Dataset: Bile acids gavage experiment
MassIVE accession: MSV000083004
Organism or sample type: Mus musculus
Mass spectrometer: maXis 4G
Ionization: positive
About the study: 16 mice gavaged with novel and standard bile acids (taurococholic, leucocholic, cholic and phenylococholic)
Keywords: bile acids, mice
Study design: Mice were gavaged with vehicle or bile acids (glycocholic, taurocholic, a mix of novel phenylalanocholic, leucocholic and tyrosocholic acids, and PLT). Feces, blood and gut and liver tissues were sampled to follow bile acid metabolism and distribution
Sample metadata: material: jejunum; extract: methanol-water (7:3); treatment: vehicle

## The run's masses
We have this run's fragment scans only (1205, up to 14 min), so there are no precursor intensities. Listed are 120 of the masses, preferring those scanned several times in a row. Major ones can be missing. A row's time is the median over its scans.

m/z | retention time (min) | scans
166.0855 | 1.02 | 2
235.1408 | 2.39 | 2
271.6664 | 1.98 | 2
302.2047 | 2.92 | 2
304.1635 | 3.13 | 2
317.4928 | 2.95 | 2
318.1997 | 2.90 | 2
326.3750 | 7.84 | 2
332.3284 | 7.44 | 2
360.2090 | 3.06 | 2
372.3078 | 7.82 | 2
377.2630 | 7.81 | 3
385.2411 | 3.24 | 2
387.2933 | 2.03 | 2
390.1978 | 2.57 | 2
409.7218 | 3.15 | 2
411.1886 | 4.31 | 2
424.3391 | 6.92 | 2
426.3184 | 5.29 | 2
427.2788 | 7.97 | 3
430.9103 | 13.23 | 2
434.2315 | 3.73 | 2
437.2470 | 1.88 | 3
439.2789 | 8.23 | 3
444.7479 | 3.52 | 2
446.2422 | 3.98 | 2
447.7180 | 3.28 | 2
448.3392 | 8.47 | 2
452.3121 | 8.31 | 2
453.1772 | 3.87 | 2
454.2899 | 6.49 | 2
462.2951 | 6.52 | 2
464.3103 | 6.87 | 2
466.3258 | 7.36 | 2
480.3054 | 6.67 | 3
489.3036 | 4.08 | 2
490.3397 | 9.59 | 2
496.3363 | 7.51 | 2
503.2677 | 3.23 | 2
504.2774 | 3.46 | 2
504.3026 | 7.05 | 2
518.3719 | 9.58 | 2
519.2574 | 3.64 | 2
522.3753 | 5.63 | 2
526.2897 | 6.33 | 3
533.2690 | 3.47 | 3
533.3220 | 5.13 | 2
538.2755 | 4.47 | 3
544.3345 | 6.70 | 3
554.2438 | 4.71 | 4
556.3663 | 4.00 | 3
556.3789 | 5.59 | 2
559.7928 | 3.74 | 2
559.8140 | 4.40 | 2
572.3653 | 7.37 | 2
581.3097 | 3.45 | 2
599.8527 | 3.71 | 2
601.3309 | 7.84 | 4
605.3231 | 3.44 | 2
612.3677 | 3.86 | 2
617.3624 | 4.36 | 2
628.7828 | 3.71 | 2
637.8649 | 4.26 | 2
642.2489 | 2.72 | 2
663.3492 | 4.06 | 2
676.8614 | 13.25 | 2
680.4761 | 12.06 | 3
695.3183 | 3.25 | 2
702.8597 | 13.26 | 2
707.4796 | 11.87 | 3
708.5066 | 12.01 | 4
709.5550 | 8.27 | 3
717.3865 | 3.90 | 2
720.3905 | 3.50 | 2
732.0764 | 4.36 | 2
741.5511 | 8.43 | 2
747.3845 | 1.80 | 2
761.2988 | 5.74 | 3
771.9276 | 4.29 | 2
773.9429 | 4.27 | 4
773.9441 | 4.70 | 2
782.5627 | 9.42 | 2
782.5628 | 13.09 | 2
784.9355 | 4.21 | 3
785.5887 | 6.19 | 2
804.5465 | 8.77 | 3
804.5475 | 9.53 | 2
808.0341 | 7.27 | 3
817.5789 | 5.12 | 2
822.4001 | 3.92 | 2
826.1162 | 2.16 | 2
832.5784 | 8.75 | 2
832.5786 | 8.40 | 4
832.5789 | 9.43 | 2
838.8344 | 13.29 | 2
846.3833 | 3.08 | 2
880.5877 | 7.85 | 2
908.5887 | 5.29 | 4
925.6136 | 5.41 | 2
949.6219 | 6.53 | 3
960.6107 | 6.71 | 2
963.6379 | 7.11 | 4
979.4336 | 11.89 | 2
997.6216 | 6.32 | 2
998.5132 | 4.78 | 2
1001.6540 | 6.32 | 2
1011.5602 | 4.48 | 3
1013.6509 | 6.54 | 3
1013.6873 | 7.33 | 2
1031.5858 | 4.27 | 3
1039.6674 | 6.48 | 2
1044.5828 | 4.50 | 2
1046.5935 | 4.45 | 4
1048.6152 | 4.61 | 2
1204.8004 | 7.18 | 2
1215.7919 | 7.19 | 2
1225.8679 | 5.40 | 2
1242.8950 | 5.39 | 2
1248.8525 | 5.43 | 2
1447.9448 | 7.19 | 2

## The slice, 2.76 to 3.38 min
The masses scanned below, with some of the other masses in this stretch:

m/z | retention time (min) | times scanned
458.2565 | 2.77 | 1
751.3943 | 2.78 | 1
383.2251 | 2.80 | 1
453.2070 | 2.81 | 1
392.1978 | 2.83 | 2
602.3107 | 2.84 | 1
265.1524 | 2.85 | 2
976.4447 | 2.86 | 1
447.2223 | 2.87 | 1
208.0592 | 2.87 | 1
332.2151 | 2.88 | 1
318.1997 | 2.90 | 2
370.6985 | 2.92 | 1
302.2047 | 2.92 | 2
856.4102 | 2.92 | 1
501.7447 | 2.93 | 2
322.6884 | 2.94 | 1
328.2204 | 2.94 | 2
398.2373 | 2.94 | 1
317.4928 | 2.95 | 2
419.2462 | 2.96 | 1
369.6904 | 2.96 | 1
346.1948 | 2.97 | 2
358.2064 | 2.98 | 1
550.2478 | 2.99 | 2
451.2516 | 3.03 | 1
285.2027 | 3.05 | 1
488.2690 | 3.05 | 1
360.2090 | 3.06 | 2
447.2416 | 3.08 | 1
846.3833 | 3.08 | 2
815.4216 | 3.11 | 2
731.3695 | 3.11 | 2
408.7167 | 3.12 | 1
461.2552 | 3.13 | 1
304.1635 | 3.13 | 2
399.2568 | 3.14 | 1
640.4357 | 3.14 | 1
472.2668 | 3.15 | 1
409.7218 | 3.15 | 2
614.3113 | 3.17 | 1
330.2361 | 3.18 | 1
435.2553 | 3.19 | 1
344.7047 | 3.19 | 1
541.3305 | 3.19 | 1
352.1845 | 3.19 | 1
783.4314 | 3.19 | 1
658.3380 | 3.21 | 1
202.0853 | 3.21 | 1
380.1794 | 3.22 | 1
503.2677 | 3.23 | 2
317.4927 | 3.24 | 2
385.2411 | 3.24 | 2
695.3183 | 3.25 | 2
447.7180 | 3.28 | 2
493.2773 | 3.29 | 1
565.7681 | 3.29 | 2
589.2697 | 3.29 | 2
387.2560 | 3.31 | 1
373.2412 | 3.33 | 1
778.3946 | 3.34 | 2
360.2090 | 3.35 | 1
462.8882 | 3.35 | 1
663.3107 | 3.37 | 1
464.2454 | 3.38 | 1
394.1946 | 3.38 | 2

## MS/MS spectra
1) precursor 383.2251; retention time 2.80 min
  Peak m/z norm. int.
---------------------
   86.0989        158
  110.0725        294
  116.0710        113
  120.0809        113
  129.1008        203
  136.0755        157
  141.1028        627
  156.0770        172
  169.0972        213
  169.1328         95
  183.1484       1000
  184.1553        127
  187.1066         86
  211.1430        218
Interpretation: Tentative composition C18H31N4O5+. This scan alone may not settle the call.

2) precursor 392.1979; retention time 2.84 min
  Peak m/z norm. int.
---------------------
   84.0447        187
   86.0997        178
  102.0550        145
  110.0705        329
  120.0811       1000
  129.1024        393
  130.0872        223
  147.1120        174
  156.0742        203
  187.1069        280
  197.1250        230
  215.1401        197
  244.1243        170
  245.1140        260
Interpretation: Small ions: 147.1120 C6H15N2O2+, 129.1024 C6H13N2O+, 120.0811 C8H10N+, 110.0705 C5H8N3+, 84.0447 C4H6NO+.

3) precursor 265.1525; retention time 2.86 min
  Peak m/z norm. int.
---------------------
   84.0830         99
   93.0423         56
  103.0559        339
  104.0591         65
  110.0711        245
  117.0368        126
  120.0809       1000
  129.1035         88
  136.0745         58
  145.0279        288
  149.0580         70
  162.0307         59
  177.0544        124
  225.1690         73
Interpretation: Ion C14H21N2O3+, likely [M+H]+ of C14H20N2O3; structure open. Class: Carboxylic acids and derivatives.

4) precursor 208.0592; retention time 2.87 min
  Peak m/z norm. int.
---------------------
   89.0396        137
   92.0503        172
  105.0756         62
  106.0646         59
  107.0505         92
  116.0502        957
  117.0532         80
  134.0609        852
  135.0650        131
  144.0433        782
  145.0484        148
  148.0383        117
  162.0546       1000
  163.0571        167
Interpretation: The ion is C10H10NO4+. Another ion of the same compound would help confirm this.

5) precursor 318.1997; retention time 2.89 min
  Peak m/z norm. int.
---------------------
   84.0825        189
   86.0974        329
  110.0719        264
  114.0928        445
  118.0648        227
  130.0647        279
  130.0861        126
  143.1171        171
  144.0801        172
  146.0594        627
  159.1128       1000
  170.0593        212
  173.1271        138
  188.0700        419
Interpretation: Ion C14H28N3O5+, likely [M+H]+ of C14H27N3O5; structure open.

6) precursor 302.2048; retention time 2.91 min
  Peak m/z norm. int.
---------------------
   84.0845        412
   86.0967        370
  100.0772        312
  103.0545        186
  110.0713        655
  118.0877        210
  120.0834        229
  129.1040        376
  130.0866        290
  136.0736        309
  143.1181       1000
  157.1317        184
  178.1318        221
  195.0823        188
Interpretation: Small ions: 86.0967 C5H12N+.

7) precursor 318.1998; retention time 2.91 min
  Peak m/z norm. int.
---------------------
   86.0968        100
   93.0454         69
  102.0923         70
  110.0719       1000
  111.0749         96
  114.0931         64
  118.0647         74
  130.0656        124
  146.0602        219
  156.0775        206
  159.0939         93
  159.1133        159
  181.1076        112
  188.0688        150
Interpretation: Ion C14H28N3O5+, likely [M+H]+ of C14H27N3O5; structure open. This scan alone may not settle the call.

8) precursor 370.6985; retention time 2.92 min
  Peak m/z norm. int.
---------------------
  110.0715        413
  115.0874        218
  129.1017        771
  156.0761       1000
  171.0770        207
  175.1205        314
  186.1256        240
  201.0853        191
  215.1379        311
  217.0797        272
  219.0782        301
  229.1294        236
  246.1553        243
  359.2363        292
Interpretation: Small ions: 156.0761 C6H10N3O2+, 115.0874 C5H11N2O+.

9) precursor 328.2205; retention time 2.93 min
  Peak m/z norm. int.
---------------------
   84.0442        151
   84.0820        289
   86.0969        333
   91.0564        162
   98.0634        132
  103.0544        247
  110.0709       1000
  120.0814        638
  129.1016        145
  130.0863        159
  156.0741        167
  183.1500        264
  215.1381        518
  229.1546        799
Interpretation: Fragments: 229.1546 C11H21N2O3+, 120.0814 C8H10N+, 110.0709 C5H8N3+. Tentative composition C16H30N3O4+.

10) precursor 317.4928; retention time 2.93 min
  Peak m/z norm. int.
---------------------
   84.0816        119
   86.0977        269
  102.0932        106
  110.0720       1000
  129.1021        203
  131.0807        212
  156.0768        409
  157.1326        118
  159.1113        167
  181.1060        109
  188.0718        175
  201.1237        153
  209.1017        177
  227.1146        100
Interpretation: Small ions: 84.0816 C5H10N+.

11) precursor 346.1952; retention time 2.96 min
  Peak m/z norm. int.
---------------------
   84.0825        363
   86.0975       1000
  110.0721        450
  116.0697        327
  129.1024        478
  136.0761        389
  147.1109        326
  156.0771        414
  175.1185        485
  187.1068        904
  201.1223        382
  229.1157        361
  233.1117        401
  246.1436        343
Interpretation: Assigned ions: 233.1117 C9H17N2O5+, 187.1068 C8H15N2O3+, 156.0771 C6H10N3O2+, 136.0761 C8H10NO+, 129.1024 C6H13N2O+, 110.0721 C5H8N3+. Tentative composition C15H28N3O6+.

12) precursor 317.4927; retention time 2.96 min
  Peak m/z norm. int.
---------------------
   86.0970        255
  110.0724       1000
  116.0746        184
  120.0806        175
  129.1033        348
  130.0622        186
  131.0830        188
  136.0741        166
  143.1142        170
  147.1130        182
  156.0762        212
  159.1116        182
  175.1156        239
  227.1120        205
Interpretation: Small ions: 86.0970 C5H12N+.

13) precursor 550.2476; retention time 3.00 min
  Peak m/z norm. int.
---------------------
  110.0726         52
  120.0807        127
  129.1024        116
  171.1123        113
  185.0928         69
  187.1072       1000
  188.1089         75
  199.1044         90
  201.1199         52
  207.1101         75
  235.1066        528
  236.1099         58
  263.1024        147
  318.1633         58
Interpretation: Ion C25H36N5O9+, likely [M+H]+ of C25H35N5O9; structure open. Class: Polypeptides.
Ranked candidates for C25H35N5O9 [M+H]+:
  CC(NC(=O)C1CCCN1C(=O)C(NC(=O)C(Cc1ccccc1)NC(=O)C(N)CC(=O)O)C(C)O)C(=O)O (in silico) 0.21
  something else 0.79

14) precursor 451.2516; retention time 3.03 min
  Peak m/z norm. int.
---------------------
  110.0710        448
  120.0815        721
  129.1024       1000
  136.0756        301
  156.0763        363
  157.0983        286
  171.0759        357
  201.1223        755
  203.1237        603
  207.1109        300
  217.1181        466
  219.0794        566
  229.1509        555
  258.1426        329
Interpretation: Small ions: 171.0759 C7H11N2O3+, 156.0763 C6H10N3O2+, 129.1024 C6H13N2O+, 120.0815 C8H10N+, 110.0710 C5H8N3+.

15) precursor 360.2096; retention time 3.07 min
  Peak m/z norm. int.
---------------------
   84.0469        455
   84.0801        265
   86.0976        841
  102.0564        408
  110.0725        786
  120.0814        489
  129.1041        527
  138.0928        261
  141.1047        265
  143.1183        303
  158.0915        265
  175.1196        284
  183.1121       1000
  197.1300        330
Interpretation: Ion C16H30N3O6+, likely [M+H]+ of C16H29N3O6; structure open. This scan alone may not settle the call.

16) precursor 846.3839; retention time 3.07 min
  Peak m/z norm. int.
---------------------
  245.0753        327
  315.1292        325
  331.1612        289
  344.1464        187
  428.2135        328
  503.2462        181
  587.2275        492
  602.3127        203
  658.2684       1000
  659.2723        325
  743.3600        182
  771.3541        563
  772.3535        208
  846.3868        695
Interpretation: Precursor loses C2H5NO2 to 771.3541. Fragments: 771.3541 C32H51N8O14+, 743.3600 C31H51N8O13+. Tentative composition C34H56N9O16+.

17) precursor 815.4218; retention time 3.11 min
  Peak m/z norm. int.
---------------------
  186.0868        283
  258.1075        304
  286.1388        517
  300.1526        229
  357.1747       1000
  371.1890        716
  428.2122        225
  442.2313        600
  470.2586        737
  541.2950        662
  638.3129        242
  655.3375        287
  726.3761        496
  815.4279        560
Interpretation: Fragments: 726.3761 C31H52N9O11+, 286.1388 C12H20N3O5+, 258.1075 C10H16N3O5+, 186.0868 C7H12N3O3+. Tentative composition C34H59N10O13+.

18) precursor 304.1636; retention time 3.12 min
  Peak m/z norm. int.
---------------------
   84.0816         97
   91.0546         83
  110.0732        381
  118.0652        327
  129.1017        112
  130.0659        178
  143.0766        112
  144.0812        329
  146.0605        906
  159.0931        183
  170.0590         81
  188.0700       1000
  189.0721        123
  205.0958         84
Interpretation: Fragment formulas: 188.0700 C11H10NO2+, 146.0605 C9H8NO+, 144.0812 C10H10N+, 118.0652 C8H8N+. Tentatively Val-trp, CC(C)C(N)C(=O)NC(Cc1c[nH]c2ccccc12)C(=O)O or a related isomer (C16H21N3O3, [M+H]+). Class: Carboxylic acids and derivatives.

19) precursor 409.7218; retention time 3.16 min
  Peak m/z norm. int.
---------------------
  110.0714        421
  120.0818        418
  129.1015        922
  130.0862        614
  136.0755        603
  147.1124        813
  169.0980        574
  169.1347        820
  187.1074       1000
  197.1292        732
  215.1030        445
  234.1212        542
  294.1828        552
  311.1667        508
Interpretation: Small ions: 147.1124 C6H15N2O2+.

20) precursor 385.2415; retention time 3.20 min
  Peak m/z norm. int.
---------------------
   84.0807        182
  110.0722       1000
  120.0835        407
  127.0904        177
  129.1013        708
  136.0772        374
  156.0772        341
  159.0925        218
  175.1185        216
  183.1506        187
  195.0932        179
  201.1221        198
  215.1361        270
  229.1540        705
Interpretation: Tentative composition C18H33N4O5+.

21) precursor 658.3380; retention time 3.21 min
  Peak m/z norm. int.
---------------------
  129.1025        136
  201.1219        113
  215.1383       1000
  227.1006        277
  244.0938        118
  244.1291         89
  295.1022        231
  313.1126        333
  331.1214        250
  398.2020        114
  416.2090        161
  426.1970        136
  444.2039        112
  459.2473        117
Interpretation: Small ions: 129.1025 C6H13N2O+.

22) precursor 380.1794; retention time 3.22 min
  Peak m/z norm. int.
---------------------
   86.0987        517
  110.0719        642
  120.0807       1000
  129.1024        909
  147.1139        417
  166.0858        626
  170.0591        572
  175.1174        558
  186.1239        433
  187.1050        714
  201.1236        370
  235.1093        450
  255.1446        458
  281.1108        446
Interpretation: Assigned product ions: 186.1239 C8H16N3O2+, 170.0591 C11H8NO+, 166.0858 C9H12NO2+, 129.1024 C6H13N2O+, 120.0807 C8H10N+, 110.0719 C5H8N3+. Tentative composition C18H26N3O6+.

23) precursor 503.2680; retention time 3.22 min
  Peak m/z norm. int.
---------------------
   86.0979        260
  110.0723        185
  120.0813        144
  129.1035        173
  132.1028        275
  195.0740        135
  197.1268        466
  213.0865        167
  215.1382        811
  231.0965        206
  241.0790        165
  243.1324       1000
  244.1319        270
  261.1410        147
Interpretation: Tentative composition C22H39N4O9+.
Ranked candidates for C22H38N4O9 [M+H]+:
  CC(C)CC(N)C(=O)NC(CCC(=O)O)C(=O)NC(CCC(=O)O)C(=O)NC(CC(C)C)C(=O)O 0.15
  something else 0.85

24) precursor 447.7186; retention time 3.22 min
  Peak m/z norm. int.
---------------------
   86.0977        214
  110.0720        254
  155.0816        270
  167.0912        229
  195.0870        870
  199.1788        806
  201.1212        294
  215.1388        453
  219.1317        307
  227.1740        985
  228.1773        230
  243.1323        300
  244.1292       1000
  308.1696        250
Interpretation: No annotation.

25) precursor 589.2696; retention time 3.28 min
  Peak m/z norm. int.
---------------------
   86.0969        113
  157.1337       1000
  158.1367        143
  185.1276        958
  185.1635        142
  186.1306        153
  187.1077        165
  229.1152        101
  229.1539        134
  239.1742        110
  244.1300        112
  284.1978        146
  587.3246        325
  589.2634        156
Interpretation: Small ions: 157.1337 C8H17N2O+, 86.0969 C5H12N+.

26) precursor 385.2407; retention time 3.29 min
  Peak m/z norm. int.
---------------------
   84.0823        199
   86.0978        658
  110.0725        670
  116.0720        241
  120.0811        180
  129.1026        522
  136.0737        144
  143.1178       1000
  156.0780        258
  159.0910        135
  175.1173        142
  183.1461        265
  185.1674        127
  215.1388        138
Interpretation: Small ions: 159.0910 C10H11N2+, 129.1026 C6H13N2O+, 120.0811 C8H10N+.

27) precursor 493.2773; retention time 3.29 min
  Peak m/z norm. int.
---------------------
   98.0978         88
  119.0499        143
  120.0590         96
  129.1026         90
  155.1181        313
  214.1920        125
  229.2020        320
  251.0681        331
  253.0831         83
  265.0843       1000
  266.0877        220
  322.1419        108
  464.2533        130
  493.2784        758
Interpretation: Tentatively O=C1C2c3cc(ccc3OC2c2ccc(O)cc2)C2CC(O)=NCCCN1CCCCNCCCN2 or a related isomer (C28H36N4O4, [M+H]+).
Ranked candidates for C28H36N4O4 [M+H]+:
  O=C1C2c3cc(ccc3OC2c2ccc(O)cc2)C2CC(O)=NCCCN1CCCCNCCCN2 0.35
  O=C1CC2NCCCNCCCCN(CCCN1)C(=O)C=Cc1ccc(O)c(c1)Oc1ccc2cc1 0.12
  O=C1CC2NCCCNCCCCN(CCCN1)C(=O)C1c3c(cccc32)OC1c1ccc(O)cc1 0.11
  O=C1CC2NCCCCNCCCN(CCCN1)C(=O)C1c3cc2ccc3OC1c1ccc(O)cc1 0.06
  something else 0.36

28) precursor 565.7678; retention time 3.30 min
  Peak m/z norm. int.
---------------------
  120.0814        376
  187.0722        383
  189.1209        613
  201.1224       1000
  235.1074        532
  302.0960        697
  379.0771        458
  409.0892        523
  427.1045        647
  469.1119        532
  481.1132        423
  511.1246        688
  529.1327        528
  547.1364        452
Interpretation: Small ions: 120.0814 C8H10N+.

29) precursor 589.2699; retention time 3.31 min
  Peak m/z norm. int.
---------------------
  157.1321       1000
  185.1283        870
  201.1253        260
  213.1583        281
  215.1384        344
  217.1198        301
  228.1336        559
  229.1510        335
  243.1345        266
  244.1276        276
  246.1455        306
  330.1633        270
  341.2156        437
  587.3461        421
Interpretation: Unassigned.

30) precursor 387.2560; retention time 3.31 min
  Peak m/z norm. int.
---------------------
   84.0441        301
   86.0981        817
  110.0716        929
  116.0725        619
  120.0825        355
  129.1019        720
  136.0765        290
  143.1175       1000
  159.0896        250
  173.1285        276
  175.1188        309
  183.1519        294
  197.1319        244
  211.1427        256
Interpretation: Small ions: 84.0441 C4H6NO+.

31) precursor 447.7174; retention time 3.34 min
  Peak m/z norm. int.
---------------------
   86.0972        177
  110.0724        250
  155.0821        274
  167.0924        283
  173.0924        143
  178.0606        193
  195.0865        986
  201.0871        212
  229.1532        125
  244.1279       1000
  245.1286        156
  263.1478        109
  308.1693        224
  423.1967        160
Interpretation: Small ions: 86.0972 C5H12N+.

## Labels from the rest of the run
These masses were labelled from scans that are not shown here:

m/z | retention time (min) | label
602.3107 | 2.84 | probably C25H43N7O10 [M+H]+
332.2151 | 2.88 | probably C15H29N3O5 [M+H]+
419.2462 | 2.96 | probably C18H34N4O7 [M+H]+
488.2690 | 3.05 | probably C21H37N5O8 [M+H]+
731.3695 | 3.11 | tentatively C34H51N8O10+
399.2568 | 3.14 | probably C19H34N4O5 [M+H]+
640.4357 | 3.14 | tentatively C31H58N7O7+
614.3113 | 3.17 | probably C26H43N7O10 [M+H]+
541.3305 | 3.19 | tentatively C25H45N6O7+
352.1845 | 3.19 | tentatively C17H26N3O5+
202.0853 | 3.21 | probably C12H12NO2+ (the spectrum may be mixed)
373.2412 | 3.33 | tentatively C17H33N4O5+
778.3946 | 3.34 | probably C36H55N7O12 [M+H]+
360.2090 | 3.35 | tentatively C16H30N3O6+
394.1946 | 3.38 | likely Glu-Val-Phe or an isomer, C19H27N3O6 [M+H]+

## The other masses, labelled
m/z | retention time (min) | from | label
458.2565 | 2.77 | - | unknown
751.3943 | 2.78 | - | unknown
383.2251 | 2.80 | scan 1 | tentatively C18H31N4O5+
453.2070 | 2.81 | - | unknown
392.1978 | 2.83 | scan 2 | unknown
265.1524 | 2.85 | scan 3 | probably C14H20N2O3 [M+H]+
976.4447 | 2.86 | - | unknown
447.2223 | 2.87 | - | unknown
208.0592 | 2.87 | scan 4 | probably C10H10NO4+
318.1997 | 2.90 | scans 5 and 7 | probably C14H27N3O5 [M+H]+
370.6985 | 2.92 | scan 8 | unknown
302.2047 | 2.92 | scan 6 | unknown
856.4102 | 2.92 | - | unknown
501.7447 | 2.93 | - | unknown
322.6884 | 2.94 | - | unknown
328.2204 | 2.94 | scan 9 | tentatively C16H30N3O4+
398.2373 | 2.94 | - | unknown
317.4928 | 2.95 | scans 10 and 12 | unknown
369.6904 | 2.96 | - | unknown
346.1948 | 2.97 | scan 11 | tentatively C15H28N3O6+
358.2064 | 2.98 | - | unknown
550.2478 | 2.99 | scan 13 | probably C25H35N5O9 [M+H]+
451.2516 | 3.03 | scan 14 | unknown
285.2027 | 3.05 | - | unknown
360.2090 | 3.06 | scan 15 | probably C16H29N3O6 [M+H]+
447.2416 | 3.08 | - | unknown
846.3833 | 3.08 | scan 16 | tentatively C34H56N9O16+
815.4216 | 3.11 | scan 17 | tentatively C34H59N10O13+
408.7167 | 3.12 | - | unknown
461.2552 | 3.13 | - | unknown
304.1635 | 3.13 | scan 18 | tentatively Val-trp or an isomer, C16H21N3O3 [M+H]+
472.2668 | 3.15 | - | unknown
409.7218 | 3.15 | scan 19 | unknown
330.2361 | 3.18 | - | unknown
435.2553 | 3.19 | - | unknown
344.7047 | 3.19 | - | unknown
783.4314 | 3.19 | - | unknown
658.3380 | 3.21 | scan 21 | unknown
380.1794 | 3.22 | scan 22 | tentatively C18H26N3O6+
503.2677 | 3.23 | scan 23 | tentatively C22H39N4O9+
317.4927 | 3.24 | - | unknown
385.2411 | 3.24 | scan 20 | tentatively C18H33N4O5+
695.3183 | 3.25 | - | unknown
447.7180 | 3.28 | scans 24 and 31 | unknown
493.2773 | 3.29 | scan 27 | tentatively O=C1C2c3cc(ccc3OC2c2ccc(O)cc2)C2CC(O)=NCCCN1CCCCNCCCN2 or an isomer, C28H36N4O4 [M+H]+
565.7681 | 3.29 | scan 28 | unknown
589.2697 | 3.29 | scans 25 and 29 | unknown
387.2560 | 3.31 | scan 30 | unknown
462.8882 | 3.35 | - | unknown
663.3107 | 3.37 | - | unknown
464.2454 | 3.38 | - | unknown